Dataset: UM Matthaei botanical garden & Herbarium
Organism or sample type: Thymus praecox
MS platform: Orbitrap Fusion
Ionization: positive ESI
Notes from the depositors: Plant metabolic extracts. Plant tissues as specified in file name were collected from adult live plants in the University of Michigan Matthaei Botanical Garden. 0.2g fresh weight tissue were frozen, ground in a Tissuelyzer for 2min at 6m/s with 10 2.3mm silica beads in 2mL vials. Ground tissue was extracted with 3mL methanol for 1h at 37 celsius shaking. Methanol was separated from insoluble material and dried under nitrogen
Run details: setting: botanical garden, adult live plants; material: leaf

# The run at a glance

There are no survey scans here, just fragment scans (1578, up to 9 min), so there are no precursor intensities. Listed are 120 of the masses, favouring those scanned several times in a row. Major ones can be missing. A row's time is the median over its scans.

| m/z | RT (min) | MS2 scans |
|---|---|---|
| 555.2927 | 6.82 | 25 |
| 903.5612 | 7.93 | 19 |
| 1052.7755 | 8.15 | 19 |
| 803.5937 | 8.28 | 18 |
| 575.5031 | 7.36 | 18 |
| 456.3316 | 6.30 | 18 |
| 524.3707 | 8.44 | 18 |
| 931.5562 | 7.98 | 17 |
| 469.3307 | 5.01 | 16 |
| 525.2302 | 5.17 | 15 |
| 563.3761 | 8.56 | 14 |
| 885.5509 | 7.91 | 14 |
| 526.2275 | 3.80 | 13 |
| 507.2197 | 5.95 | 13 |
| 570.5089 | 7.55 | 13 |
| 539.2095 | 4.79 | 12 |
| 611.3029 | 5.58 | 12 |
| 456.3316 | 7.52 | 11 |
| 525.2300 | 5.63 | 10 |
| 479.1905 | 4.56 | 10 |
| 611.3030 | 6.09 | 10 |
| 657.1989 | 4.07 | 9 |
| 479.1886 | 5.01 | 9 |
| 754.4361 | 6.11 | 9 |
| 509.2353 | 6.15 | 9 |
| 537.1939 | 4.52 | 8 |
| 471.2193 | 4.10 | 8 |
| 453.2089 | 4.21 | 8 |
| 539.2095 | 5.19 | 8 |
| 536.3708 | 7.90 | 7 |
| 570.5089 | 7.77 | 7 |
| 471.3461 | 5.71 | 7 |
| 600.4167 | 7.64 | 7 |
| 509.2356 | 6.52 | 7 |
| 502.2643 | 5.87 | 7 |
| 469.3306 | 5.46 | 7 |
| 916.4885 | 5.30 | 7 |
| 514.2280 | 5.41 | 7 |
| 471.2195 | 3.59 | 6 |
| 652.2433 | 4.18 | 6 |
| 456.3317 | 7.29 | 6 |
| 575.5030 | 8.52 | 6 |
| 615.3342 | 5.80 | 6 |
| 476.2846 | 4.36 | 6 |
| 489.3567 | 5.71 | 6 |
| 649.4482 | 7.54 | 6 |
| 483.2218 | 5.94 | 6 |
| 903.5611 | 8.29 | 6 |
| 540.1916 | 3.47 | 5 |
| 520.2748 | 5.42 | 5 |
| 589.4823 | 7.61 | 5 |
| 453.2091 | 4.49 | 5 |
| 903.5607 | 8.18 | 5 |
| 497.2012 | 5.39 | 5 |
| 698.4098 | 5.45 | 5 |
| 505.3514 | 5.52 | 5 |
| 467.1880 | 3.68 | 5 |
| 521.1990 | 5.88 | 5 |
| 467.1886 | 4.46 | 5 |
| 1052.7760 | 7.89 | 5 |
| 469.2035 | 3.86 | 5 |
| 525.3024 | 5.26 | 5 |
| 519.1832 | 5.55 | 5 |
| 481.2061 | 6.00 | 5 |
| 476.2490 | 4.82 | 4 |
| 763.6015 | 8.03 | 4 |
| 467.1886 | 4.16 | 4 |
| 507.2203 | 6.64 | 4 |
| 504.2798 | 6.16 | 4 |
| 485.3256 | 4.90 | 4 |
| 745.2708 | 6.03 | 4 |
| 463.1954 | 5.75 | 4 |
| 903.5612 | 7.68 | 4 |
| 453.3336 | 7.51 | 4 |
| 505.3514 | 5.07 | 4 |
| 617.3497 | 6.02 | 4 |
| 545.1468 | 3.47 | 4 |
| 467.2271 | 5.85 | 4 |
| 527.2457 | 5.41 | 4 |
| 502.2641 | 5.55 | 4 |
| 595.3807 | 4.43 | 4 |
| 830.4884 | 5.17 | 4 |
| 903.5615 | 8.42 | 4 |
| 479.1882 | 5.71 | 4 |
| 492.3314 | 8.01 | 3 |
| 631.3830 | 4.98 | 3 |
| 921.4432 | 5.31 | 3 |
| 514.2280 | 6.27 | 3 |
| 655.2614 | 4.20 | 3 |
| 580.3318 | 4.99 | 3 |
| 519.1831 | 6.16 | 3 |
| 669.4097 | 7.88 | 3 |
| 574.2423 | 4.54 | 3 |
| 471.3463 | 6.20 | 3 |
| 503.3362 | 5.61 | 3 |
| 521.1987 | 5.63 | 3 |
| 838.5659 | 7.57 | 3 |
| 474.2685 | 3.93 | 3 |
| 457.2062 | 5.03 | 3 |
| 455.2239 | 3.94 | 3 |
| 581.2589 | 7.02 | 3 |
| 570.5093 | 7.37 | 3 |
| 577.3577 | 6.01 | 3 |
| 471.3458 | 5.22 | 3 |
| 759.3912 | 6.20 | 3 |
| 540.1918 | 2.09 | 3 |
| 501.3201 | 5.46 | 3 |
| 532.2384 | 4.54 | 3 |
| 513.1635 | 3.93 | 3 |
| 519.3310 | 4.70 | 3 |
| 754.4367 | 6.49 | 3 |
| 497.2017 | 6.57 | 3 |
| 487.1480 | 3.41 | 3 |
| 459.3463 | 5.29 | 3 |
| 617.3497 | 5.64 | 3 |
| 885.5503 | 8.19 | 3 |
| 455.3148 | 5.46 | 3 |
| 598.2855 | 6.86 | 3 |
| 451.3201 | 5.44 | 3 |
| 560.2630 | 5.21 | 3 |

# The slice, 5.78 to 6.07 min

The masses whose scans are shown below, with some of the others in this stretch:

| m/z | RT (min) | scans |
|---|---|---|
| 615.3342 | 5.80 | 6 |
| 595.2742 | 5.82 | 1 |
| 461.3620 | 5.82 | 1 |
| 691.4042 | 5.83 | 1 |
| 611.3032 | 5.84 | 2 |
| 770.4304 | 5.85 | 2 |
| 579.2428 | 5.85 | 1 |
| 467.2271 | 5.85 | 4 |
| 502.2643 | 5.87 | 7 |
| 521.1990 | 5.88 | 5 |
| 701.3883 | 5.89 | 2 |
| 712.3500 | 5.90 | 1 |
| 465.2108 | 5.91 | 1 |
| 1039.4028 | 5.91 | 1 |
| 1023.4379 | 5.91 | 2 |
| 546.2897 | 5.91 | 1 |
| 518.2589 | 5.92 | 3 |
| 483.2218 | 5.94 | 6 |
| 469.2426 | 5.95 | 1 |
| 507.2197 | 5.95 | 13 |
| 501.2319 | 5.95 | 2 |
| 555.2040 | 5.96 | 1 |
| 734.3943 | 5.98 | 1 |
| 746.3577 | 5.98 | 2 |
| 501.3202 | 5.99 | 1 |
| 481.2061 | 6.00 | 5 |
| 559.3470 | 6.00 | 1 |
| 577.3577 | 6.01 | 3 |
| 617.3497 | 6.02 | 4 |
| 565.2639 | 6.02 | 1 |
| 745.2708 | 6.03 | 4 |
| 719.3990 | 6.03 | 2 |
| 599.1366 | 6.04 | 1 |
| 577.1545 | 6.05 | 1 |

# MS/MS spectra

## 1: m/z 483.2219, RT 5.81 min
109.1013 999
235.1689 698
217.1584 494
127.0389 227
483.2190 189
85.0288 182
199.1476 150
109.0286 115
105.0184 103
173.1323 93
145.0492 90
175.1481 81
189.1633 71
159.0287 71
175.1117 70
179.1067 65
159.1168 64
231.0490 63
Composition C24H35O10+; not identified further.
Annotated peaks:
  m/z 483.2190 precursor
  m/z 235.1689 C15H23O2+
  m/z 217.1584 C15H21O+
  m/z 179.1067 C11H15O2+
  m/z 175.1481 C13H19+
  m/z 175.1117 C12H15O+
  m/z 173.1323 C13H17+
  m/z 159.1168 C12H15+
  m/z 159.0287 C6H7O5+
  m/z 145.0492 C6H9O4+
  m/z 127.0389 C6H7O3+
  m/z 109.1013 C8H13+
  m/z 109.0286 C6H5O2+
  m/z 105.0184 C3H5O4+
  m/z 85.0288 C4H5O2+

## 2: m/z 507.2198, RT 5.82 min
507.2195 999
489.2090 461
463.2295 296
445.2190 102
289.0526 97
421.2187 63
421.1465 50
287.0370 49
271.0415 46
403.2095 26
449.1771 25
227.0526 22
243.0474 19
C24H36NaO10+; most likely C24H36O10 as [M+Na]+. No structure assigned.
Annotated peaks:
  m/z 507.2195 precursor
  m/z 489.2090 C24H34NaO9+ (H2O lost)
  m/z 463.2295 C23H36NaO8+ (CO2 lost)
  m/z 445.2190 C23H34NaO7+ (CH2O3 lost)
  m/z 421.1465 C19H26NaO9+ (C5H10O lost)
  m/z 403.2095 C21H32NaO6+
  m/z 289.0526 C9H14NaO9+
  m/z 287.0370 C9H12NaO9+
  m/z 243.0474 C8H12NaO7+
  m/z 227.0526 C8H12NaO6+

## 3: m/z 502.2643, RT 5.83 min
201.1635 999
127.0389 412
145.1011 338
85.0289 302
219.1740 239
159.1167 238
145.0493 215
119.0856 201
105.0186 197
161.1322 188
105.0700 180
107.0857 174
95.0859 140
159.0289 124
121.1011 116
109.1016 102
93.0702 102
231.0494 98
Comes out with scan 2, and together they fit one molecule, C24H36O10, as [M+Na]+ there and [M+NH4]+ here. The ion is then C24H40NO10+.
Annotated peaks:
  m/z 219.1740 C15H23O+
  m/z 201.1635 C15H21+
  m/z 161.1322 C12H17+
  m/z 159.1167 C12H15+
  m/z 159.0289 C6H7O5+
  m/z 145.1011 C11H13+
  m/z 145.0493 C6H9O4+
  m/z 127.0389 C6H7O3+
  m/z 121.1011 C9H13+
  m/z 119.0856 C9H11+
  m/z 109.1016 C8H13+
  m/z 107.0857 C8H11+
  m/z 105.0700 C8H9+
  m/z 105.0186 C3H5O4+
  m/z 95.0859 C7H11+
  m/z 93.0702 C7H9+
  m/z 85.0289 C4H5O2+

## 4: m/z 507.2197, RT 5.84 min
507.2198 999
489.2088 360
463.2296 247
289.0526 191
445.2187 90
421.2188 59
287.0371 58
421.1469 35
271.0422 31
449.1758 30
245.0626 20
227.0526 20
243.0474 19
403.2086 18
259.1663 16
C24H36NaO10+; most likely C24H36O10 as [M+Na]+. No structure assigned.
Annotated peaks:
  m/z 507.2198 precursor
  m/z 489.2088 C24H34NaO9+ (H2O lost)
  m/z 463.2296 C23H36NaO8+ (CO2 lost)
  m/z 421.1469 C19H26NaO9+ (C5H10O lost)
  m/z 403.2086 C21H32NaO6+
  m/z 289.0526 C9H14NaO9+
  m/z 287.0371 C9H12NaO9+
  m/z 271.0422 C9H12NaO8+
  m/z 243.0474 C8H12NaO7+
  m/z 227.0526 C8H12NaO6+

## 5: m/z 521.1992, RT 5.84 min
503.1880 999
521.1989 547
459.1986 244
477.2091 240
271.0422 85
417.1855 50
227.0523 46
C24H34NaO11+; most likely C24H34O11 as [M+Na]+. No structure assigned. Class: Prenol lipids.
Annotated peaks:
  m/z 521.1989 precursor
  m/z 503.1880 C24H32NaO10+ (H2O lost)
  m/z 477.2091 C23H34NaO9+ (CO2 lost)
  m/z 459.1986 C23H32NaO8+ (CH2O3 lost)
  m/z 271.0422 C9H12NaO8+
  m/z 227.0523 C8H12NaO6+

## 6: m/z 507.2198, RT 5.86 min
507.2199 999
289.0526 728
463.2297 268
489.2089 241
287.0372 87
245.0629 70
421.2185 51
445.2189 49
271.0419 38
C24H36NaO10+; most likely C24H36O10 as [M+Na]+. No structure assigned.
Annotated peaks:
  m/z 507.2199 precursor
  m/z 489.2089 C24H34NaO9+ (H2O lost)
  m/z 463.2297 C23H36NaO8+ (CO2 lost)
  m/z 289.0526 C9H14NaO9+
  m/z 287.0372 C9H12NaO9+
  m/z 245.0629 C8H14NaO7+

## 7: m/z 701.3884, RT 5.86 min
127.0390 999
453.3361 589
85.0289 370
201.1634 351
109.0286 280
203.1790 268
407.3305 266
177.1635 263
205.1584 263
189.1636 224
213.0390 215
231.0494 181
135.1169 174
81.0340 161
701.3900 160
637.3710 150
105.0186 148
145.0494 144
Ion formula probably C37H58NaO11+. This ion alone may not settle the call.
Annotated peaks:
  m/z 701.3900 precursor
  m/z 637.3710 C36H54NaO8+ (CH2O2 + H2O lost)
  m/z 213.0390 C9H9O6+
  m/z 205.1584 C14H21O+
  m/z 203.1790 C15H23+
  m/z 201.1634 C15H21+
  m/z 189.1636 C14H21+
  m/z 177.1635 C13H21+
  m/z 145.0494 C6H9O4+
  m/z 135.1169 C10H15+
  m/z 127.0390 C6H7O3+
  m/z 109.0286 C6H5O2+
  m/z 105.0186 C3H5O4+
  m/z 85.0289 C4H5O2+
  m/z 81.0340 C5H5O+

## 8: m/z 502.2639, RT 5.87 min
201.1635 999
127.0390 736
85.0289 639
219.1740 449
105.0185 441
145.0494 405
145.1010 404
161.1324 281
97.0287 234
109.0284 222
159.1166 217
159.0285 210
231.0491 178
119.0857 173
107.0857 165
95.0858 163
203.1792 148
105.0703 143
Appears at about the same time as scan 2, and the two masses fit one molecule, C24H36O10, as [M+Na]+ there and [M+NH4]+ here. The ion is then C24H40NO10+.
Annotated peaks:
  m/z 219.1740 C15H23O+
  m/z 203.1792 C15H23+
  m/z 201.1635 C15H21+
  m/z 161.1324 C12H17+
  m/z 159.1166 C12H15+
  m/z 159.0285 C6H7O5+
  m/z 145.1010 C11H13+
  m/z 145.0494 C6H9O4+
  m/z 127.0390 C6H7O3+
  m/z 119.0857 C9H11+
  m/z 109.0284 C6H5O2+
  m/z 107.0857 C8H11+
  m/z 105.0703 C8H9+
  m/z 105.0185 C3H5O4+
  m/z 97.0287 C5H5O2+
  m/z 95.0858 C7H11+
  m/z 85.0289 C4H5O2+

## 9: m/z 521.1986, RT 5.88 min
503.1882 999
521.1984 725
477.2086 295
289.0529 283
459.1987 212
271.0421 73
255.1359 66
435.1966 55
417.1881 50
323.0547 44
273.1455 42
C24H34NaO11+; most likely C24H34O11 as [M+Na]+. No structure assigned.
Annotated peaks:
  m/z 521.1984 precursor
  m/z 503.1882 C24H32NaO10+ (H2O lost)
  m/z 459.1987 C23H32NaO8+ (CH2O3 lost)
  m/z 417.1881 C21H30NaO7+
  m/z 289.0529 C9H14NaO9+
  m/z 271.0421 C9H12NaO8+
  m/z 255.1359 C15H20NaO2+

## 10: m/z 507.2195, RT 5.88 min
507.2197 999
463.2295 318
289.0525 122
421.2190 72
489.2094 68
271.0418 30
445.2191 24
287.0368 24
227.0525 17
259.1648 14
C24H36NaO10+; most likely C24H36O10 as [M+Na]+. No structure assigned. Class: Prenol lipids.
Annotated peaks:
  m/z 507.2197 precursor
  m/z 489.2094 C24H34NaO9+ (H2O lost)
  m/z 463.2295 C23H36NaO8+ (CO2 lost)
  m/z 445.2191 C23H34NaO7+ (CH2O3 lost)
  m/z 227.0525 C8H12NaO6+

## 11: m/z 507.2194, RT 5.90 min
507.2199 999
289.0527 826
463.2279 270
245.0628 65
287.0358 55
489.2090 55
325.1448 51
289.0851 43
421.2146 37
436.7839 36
C24H36NaO10+; most likely C24H36O10 as [M+Na]+. No structure assigned. Class: Prenol lipids. A better scan would help confirm this.
Annotated peaks:
  m/z 507.2199 precursor
  m/z 489.2090 C24H34NaO9+ (H2O lost)
  m/z 289.0527 C9H14NaO9+
  m/z 245.0628 C8H14NaO7+

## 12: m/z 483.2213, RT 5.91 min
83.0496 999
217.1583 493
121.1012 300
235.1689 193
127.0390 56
Composition C24H35O10+; not identified further.
Annotated peaks:
  m/z 235.1689 C15H23O2+
  m/z 217.1583 C15H21O+
  m/z 127.0390 C6H7O3+
  m/z 121.1012 C9H13+
  m/z 83.0496 C5H7O+

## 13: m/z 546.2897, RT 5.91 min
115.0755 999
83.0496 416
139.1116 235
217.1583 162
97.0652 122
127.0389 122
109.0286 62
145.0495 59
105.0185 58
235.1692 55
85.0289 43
Ion formula probably C26H44NO11+.
Annotated peaks:
  m/z 235.1692 C15H23O2+
  m/z 217.1583 C15H21O+
  m/z 145.0495 C6H9O4+
  m/z 139.1116 C9H15O+
  m/z 127.0389 C6H7O3+
  m/z 115.0755 C6H11O2+
  m/z 109.0286 C6H5O2+
  m/z 105.0185 C3H5O4+
  m/z 97.0652 C6H9O+
  m/z 85.0289 C4H5O2+
  m/z 83.0496 C5H7O+

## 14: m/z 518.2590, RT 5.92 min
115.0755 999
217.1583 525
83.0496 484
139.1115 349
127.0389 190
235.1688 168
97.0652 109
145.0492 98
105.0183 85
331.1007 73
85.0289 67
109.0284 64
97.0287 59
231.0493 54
C24H40NO11+; most likely C24H36O11 as [M+NH4]+. No structure assigned.
Annotated peaks:
  m/z 217.1583 C15H21O+
  m/z 145.0492 C6H9O4+
  m/z 139.1115 C9H15O+
  m/z 127.0389 C6H7O3+
  m/z 115.0755 C6H11O2+
  m/z 109.0284 C6H5O2+
  m/z 105.0183 C3H5O4+
  m/z 97.0652 C6H9O+
  m/z 97.0287 C5H5O2+
  m/z 85.0289 C4H5O2+
  m/z 83.0496 C5H7O+

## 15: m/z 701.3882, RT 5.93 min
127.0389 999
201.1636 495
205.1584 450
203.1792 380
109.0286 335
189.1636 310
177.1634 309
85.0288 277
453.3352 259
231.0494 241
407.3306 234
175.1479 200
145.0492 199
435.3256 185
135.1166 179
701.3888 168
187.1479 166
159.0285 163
Ion formula probably C37H58NaO11+. This ion alone may not settle the call.
Annotated peaks:
  m/z 701.3888 precursor
  m/z 453.3352 C28H46NaO3+
  m/z 205.1584 C14H21O+
  m/z 203.1792 C15H23+
  m/z 201.1636 C15H21+
  m/z 189.1636 C14H21+
  m/z 187.1479 C14H19+
  m/z 177.1634 C13H21+
  m/z 175.1479 C13H19+
  m/z 159.0285 C6H7O5+
  m/z 145.0492 C6H9O4+
  m/z 135.1166 C10H15+
  m/z 127.0389 C6H7O3+
  m/z 109.0286 C6H5O2+
  m/z 85.0288 C4H5O2+

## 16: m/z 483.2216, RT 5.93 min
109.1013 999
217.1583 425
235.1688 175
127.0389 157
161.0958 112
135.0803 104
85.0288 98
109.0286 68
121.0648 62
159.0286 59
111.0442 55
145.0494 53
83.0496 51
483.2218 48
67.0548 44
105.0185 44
Elutes with scan 14, and together they fit one molecule, C24H36O11, as [M+NH4]+ there and [M+H-H2O]+ here. So this ion is probably C24H35O10+.
Annotated peaks:
  m/z 483.2218 precursor
  m/z 217.1583 C15H21O+
  m/z 161.0958 C11H13O+
  m/z 159.0286 C6H7O5+
  m/z 145.0494 C6H9O4+
  m/z 135.0803 C9H11O+
  m/z 127.0389 C6H7O3+
  m/z 121.0648 C8H9O+
  m/z 111.0442 C6H7O2+
  m/z 109.1013 C8H13+
  m/z 109.0286 C6H5O2+
  m/z 105.0185 C3H5O4+
  m/z 85.0288 C4H5O2+
  m/z 83.0496 C5H7O+
  m/z 67.0548 C5H7+

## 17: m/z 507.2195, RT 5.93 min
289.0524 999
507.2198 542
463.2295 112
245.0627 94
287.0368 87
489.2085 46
C24H36NaO10+; most likely C24H36O10 as [M+Na]+. No structure assigned.

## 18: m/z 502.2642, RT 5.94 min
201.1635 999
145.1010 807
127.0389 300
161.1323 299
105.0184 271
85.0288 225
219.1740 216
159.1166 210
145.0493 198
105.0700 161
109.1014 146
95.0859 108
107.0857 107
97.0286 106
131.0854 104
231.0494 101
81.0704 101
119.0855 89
Comes out with scan 2, and together they fit one molecule, C24H36O10, as [M+Na]+ there and [M+NH4]+ here. The ion is then C24H40NO10+.
Annotated peaks:
  m/z 219.1740 C15H23O+
  m/z 201.1635 C15H21+
  m/z 161.1323 C12H17+
  m/z 159.1166 C12H15+
  m/z 145.1010 C11H13+
  m/z 145.0493 C6H9O4+
  m/z 131.0854 C10H11+
  m/z 127.0389 C6H7O3+
  m/z 119.0855 C9H11+
  m/z 109.1014 C8H13+
  m/z 107.0857 C8H11+
  m/z 105.0700 C8H9+
  m/z 105.0184 C3H5O4+
  m/z 97.0286 C5H5O2+
  m/z 95.0859 C7H11+
  m/z 85.0288 C4H5O2+
  m/z 81.0704 C6H9+

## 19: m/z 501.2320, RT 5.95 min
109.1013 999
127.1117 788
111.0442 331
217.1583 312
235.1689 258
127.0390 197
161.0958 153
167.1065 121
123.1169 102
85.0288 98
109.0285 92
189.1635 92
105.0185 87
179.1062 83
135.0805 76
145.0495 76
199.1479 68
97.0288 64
Appears at about the same time as scan 14, and the two masses fit one molecule, C24H36O11, as [M+NH4]+ there and [M+H]+ here. So this ion is probably C24H37O11+.
Annotated peaks:
  m/z 235.1689 C15H23O2+
  m/z 217.1583 C15H21O+
  m/z 199.1479 C15H19+
  m/z 189.1635 C14H21+
  m/z 179.1062 C11H15O2+
  m/z 167.1065 C10H15O2+
  m/z 161.0958 C11H13O+
  m/z 145.0495 C6H9O4+
  m/z 135.0805 C9H11O+
  m/z 127.1117 C8H15O+
  m/z 127.0390 C6H7O3+
  m/z 123.1169 C9H15+
  m/z 111.0442 C6H7O2+
  m/z 109.1013 C8H13+
  m/z 109.0285 C6H5O2+
  m/z 105.0185 C3H5O4+
  m/z 97.0288 C5H5O2+
  m/z 85.0288 C4H5O2+

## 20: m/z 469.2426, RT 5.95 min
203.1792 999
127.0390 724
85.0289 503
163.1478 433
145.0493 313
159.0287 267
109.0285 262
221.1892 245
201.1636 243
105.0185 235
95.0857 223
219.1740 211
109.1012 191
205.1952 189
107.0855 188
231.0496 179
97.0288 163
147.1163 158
Composition C24H37O9+; not identified further.
Annotated peaks:
  m/z 231.0496 C9H11O7+
  m/z 219.1740 C15H23O+
  m/z 205.1952 C15H25+
  m/z 203.1792 C15H23+
  m/z 201.1636 C15H21+
  m/z 163.1478 C12H19+
  m/z 159.0287 C6H7O5+
  m/z 147.1163 C11H15+
  m/z 145.0493 C6H9O4+
  m/z 127.0390 C6H7O3+
  m/z 109.1012 C8H13+
  m/z 109.0285 C6H5O2+
  m/z 107.0855 C8H11+
  m/z 105.0185 C3H5O4+
  m/z 97.0288 C5H5O2+
  m/z 95.0857 C7H11+
  m/z 85.0289 C4H5O2+

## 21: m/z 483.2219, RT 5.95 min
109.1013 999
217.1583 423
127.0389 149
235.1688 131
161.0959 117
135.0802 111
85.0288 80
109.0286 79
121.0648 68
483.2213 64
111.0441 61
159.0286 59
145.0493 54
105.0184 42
Elutes with scan 14, and the two masses fit one molecule, C24H36O11, as [M+NH4]+ there and [M+H-H2O]+ here. So this ion is probably C24H35O10+.
Annotated peaks:
  m/z 483.2213 precursor
  m/z 217.1583 C15H21O+
  m/z 161.0959 C11H13O+
  m/z 159.0286 C6H7O5+
  m/z 145.0493 C6H9O4+
  m/z 135.0802 C9H11O+
  m/z 127.0389 C6H7O3+
  m/z 121.0648 C8H9O+
  m/z 111.0441 C6H7O2+
  m/z 109.1013 C8H13+
  m/z 109.0286 C6H5O2+
  m/z 105.0184 C3H5O4+
  m/z 85.0288 C4H5O2+

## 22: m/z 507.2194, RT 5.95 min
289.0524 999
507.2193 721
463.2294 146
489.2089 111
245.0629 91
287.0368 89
C24H36NaO10+; most likely C24H36O10 as [M+Na]+. No structure assigned.

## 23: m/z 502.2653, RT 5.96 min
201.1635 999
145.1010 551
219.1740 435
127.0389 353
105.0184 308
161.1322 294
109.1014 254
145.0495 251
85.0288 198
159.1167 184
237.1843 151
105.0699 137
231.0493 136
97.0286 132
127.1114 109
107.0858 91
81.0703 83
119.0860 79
Appears at about the same time as scan 2, and together they fit one molecule, C24H36O10, as [M+Na]+ there and [M+NH4]+ here. That would make the ion C24H40NO10+.
Annotated peaks:
  m/z 219.1740 C15H23O+
  m/z 201.1635 C15H21+
  m/z 161.1322 C12H17+
  m/z 159.1167 C12H15+
  m/z 145.1010 C11H13+
  m/z 145.0495 C6H9O4+
  m/z 127.1114 C8H15O+
  m/z 127.0389 C6H7O3+
  m/z 119.0860 C9H11+
  m/z 109.1014 C8H13+
  m/z 107.0858 C8H11+
  m/z 105.0699 C8H9+
  m/z 105.0184 C3H5O4+
  m/z 97.0286 C5H5O2+
  m/z 85.0288 C4H5O2+
  m/z 81.0703 C6H9+

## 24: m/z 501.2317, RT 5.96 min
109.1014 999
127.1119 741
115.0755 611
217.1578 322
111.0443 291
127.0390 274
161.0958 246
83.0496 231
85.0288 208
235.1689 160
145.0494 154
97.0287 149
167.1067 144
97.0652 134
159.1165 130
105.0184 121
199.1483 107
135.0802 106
Elutes with scan 14, and together they fit one molecule, C24H36O11, as [M+NH4]+ there and [M+H]+ here. So this ion is probably C24H37O11+.
Annotated peaks:
  m/z 235.1689 C15H23O2+
  m/z 199.1483 C15H19+
  m/z 167.1067 C10H15O2+
  m/z 161.0958 C11H13O+
  m/z 159.1165 C12H15+
  m/z 145.0494 C6H9O4+
  m/z 135.0802 C9H11O+
  m/z 127.1119 C8H15O+
  m/z 127.0390 C6H7O3+
  m/z 115.0755 C6H11O2+
  m/z 111.0443 C6H7O2+
  m/z 109.1014 C8H13+
  m/z 105.0184 C3H5O4+
  m/z 97.0652 C6H9O+
  m/z 97.0287 C5H5O2+
  m/z 85.0288 C4H5O2+
  m/z 83.0496 C5H7O+

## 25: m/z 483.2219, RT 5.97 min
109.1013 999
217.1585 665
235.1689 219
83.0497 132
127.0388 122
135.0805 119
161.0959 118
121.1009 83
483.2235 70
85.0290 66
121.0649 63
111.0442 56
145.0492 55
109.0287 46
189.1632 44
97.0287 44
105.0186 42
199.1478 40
Appears at about the same time as scan 14, and together they fit one molecule, C24H36O11, as [M+NH4]+ there and [M+H-H2O]+ here. So this ion is probably C24H35O10+.
Annotated peaks:
  m/z 483.2235 precursor
  m/z 235.1689 C15H23O2+
  m/z 217.1585 C15H21O+
  m/z 199.1478 C15H19+
  m/z 161.0959 C11H13O+
  m/z 145.0492 C6H9O4+
  m/z 135.0805 C9H11O+
  m/z 127.0388 C6H7O3+
  m/z 121.1009 C9H13+
  m/z 121.0649 C8H9O+
  m/z 111.0442 C6H7O2+
  m/z 109.1013 C8H13+
  m/z 109.0287 C6H5O2+
  m/z 105.0186 C3H5O4+
  m/z 97.0287 C5H5O2+
  m/z 85.0290 C4H5O2+
  m/z 83.0497 C5H7O+

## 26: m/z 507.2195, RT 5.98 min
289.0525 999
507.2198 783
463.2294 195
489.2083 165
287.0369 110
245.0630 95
C24H36NaO10+; most likely C24H36O10 as [M+Na]+. No structure assigned.

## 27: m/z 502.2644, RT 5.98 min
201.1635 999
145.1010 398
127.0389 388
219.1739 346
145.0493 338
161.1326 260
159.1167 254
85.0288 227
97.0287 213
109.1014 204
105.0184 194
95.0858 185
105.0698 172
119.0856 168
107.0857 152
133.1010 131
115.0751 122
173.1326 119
Elutes with scan 2, and the two masses fit one molecule, C24H36O10, as [M+Na]+ there and [M+NH4]+ here. The ion is then C24H40NO10+.
Annotated peaks:
  m/z 201.1635 C15H21+
  m/z 173.1326 C13H17+
  m/z 161.1326 C12H17+
  m/z 159.1167 C12H15+
  m/z 145.1010 C11H13+
  m/z 145.0493 C6H9O4+
  m/z 133.1010 C10H13+
  m/z 127.0389 C6H7O3+
  m/z 119.0856 C9H11+
  m/z 115.0751 C6H11O2+
  m/z 109.1014 C8H13+
  m/z 107.0857 C8H11+
  m/z 105.0698 C8H9+
  m/z 105.0184 C3H5O4+
  m/z 97.0287 C5H5O2+
  m/z 95.0858 C7H11+
  m/z 85.0288 C4H5O2+

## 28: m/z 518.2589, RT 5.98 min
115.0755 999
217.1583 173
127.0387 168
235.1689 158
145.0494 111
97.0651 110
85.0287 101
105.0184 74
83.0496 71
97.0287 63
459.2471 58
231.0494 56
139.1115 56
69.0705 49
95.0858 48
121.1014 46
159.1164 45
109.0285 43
C24H40NO11+; most likely C24H36O11 as [M+NH4]+. No structure assigned.
Annotated peaks:
  m/z 235.1689 C15H23O2+
  m/z 217.1583 C15H21O+
  m/z 159.1164 C12H15+
  m/z 145.0494 C6H9O4+
  m/z 139.1115 C9H15O+
  m/z 127.0387 C6H7O3+
  m/z 121.1014 C9H13+
  m/z 115.0755 C6H11O2+
  m/z 109.0285 C6H5O2+
  m/z 105.0184 C3H5O4+
  m/z 97.0651 C6H9O+
  m/z 97.0287 C5H5O2+
  m/z 95.0858 C7H11+
  m/z 85.0287 C4H5O2+
  m/z 83.0496 C5H7O+
  m/z 69.0705 C5H9+

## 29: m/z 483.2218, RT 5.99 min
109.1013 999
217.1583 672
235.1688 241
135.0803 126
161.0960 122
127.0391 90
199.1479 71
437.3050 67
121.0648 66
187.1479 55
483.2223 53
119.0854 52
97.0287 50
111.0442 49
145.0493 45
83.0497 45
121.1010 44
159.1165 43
Appears at about the same time as scan 14, and the two masses fit one molecule, C24H36O11, as [M+NH4]+ there and [M+H-H2O]+ here. The ion is then C24H35O10+.
Annotated peaks:
  m/z 483.2223 precursor
  m/z 217.1583 C15H21O+
  m/z 199.1479 C15H19+
  m/z 187.1479 C14H19+
  m/z 161.0960 C11H13O+
  m/z 159.1165 C12H15+
  m/z 145.0493 C6H9O4+
  m/z 135.0803 C9H11O+
  m/z 127.0391 C6H7O3+
  m/z 121.1010 C9H13+
  m/z 121.0648 C8H9O+
  m/z 119.0854 C9H11+
  m/z 111.0442 C6H7O2+
  m/z 109.1013 C8H13+
  m/z 97.0287 C5H5O2+
  m/z 83.0497 C5H7O+

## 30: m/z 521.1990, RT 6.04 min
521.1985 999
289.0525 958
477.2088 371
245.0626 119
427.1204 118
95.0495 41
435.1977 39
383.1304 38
C24H34NaO11+; most likely C24H34O11 as [M+Na]+. No structure assigned.

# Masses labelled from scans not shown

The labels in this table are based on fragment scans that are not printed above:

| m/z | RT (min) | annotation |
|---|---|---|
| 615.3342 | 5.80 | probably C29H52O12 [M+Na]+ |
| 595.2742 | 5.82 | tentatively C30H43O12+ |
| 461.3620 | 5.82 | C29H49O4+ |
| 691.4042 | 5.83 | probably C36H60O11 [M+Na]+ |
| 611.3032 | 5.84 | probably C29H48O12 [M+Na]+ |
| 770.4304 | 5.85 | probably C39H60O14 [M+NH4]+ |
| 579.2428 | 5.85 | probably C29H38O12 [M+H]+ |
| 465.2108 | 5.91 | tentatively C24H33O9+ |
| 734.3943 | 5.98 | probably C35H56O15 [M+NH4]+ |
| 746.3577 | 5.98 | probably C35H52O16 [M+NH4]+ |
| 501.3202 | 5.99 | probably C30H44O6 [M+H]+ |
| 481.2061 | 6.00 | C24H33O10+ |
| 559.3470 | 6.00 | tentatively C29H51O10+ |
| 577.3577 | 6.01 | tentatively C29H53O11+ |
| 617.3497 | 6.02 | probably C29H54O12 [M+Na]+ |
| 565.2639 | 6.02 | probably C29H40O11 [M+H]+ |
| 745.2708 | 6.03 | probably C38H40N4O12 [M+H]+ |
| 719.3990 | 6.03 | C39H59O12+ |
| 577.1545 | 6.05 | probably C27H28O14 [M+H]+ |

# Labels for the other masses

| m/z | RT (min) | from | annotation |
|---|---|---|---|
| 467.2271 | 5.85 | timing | probably [M+H-H2O]+ of the molecule that gives 502.2643 (C24H36O10) |
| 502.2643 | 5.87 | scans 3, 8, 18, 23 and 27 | probably C24H36O10 [M+NH4]+ |
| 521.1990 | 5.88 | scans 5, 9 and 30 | probably C24H34O11 [M+Na]+ |
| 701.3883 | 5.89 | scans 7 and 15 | tentatively C37H58NaO11+ |
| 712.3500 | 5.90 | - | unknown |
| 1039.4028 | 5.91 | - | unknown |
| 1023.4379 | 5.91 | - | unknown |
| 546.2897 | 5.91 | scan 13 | tentatively C26H44NO11+ |
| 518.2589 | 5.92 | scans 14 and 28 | probably C24H36O11 [M+NH4]+ |
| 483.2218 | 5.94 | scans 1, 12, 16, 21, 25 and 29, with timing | probably [M+H-H2O]+ of the molecule that gives 518.2589 (C24H36O11) |
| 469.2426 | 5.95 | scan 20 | C24H37O9+ |
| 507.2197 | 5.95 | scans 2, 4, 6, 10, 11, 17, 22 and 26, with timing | probably [M+Na]+ of the molecule that gives 502.2643 (C24H36O10) |
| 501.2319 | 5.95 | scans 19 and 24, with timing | probably [M+H]+ of the molecule that gives 518.2589 (C24H36O11) |
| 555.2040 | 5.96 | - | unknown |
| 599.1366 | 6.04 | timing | probably [M+Na]+ of the molecule that gives 577.1545 (C27H28O14) |

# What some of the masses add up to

- At 5.87 min, 3 masses probably come from one molecule, C24H36O10: 502.2643 [M+NH4]+, 507.2197 [M+Na]+ and 467.2271 [M+H-H2O]+.
- At 5.92 min, 3 masses probably come from one molecule, C24H36O11: 518.2589 [M+NH4]+, 501.2319 [M+H]+ and 483.2218 [M+H-H2O]+.
- At 6.05 min, 2 masses probably come from one molecule, C27H28O14: 577.1545 [M+H]+ and 599.1366 [M+Na]+.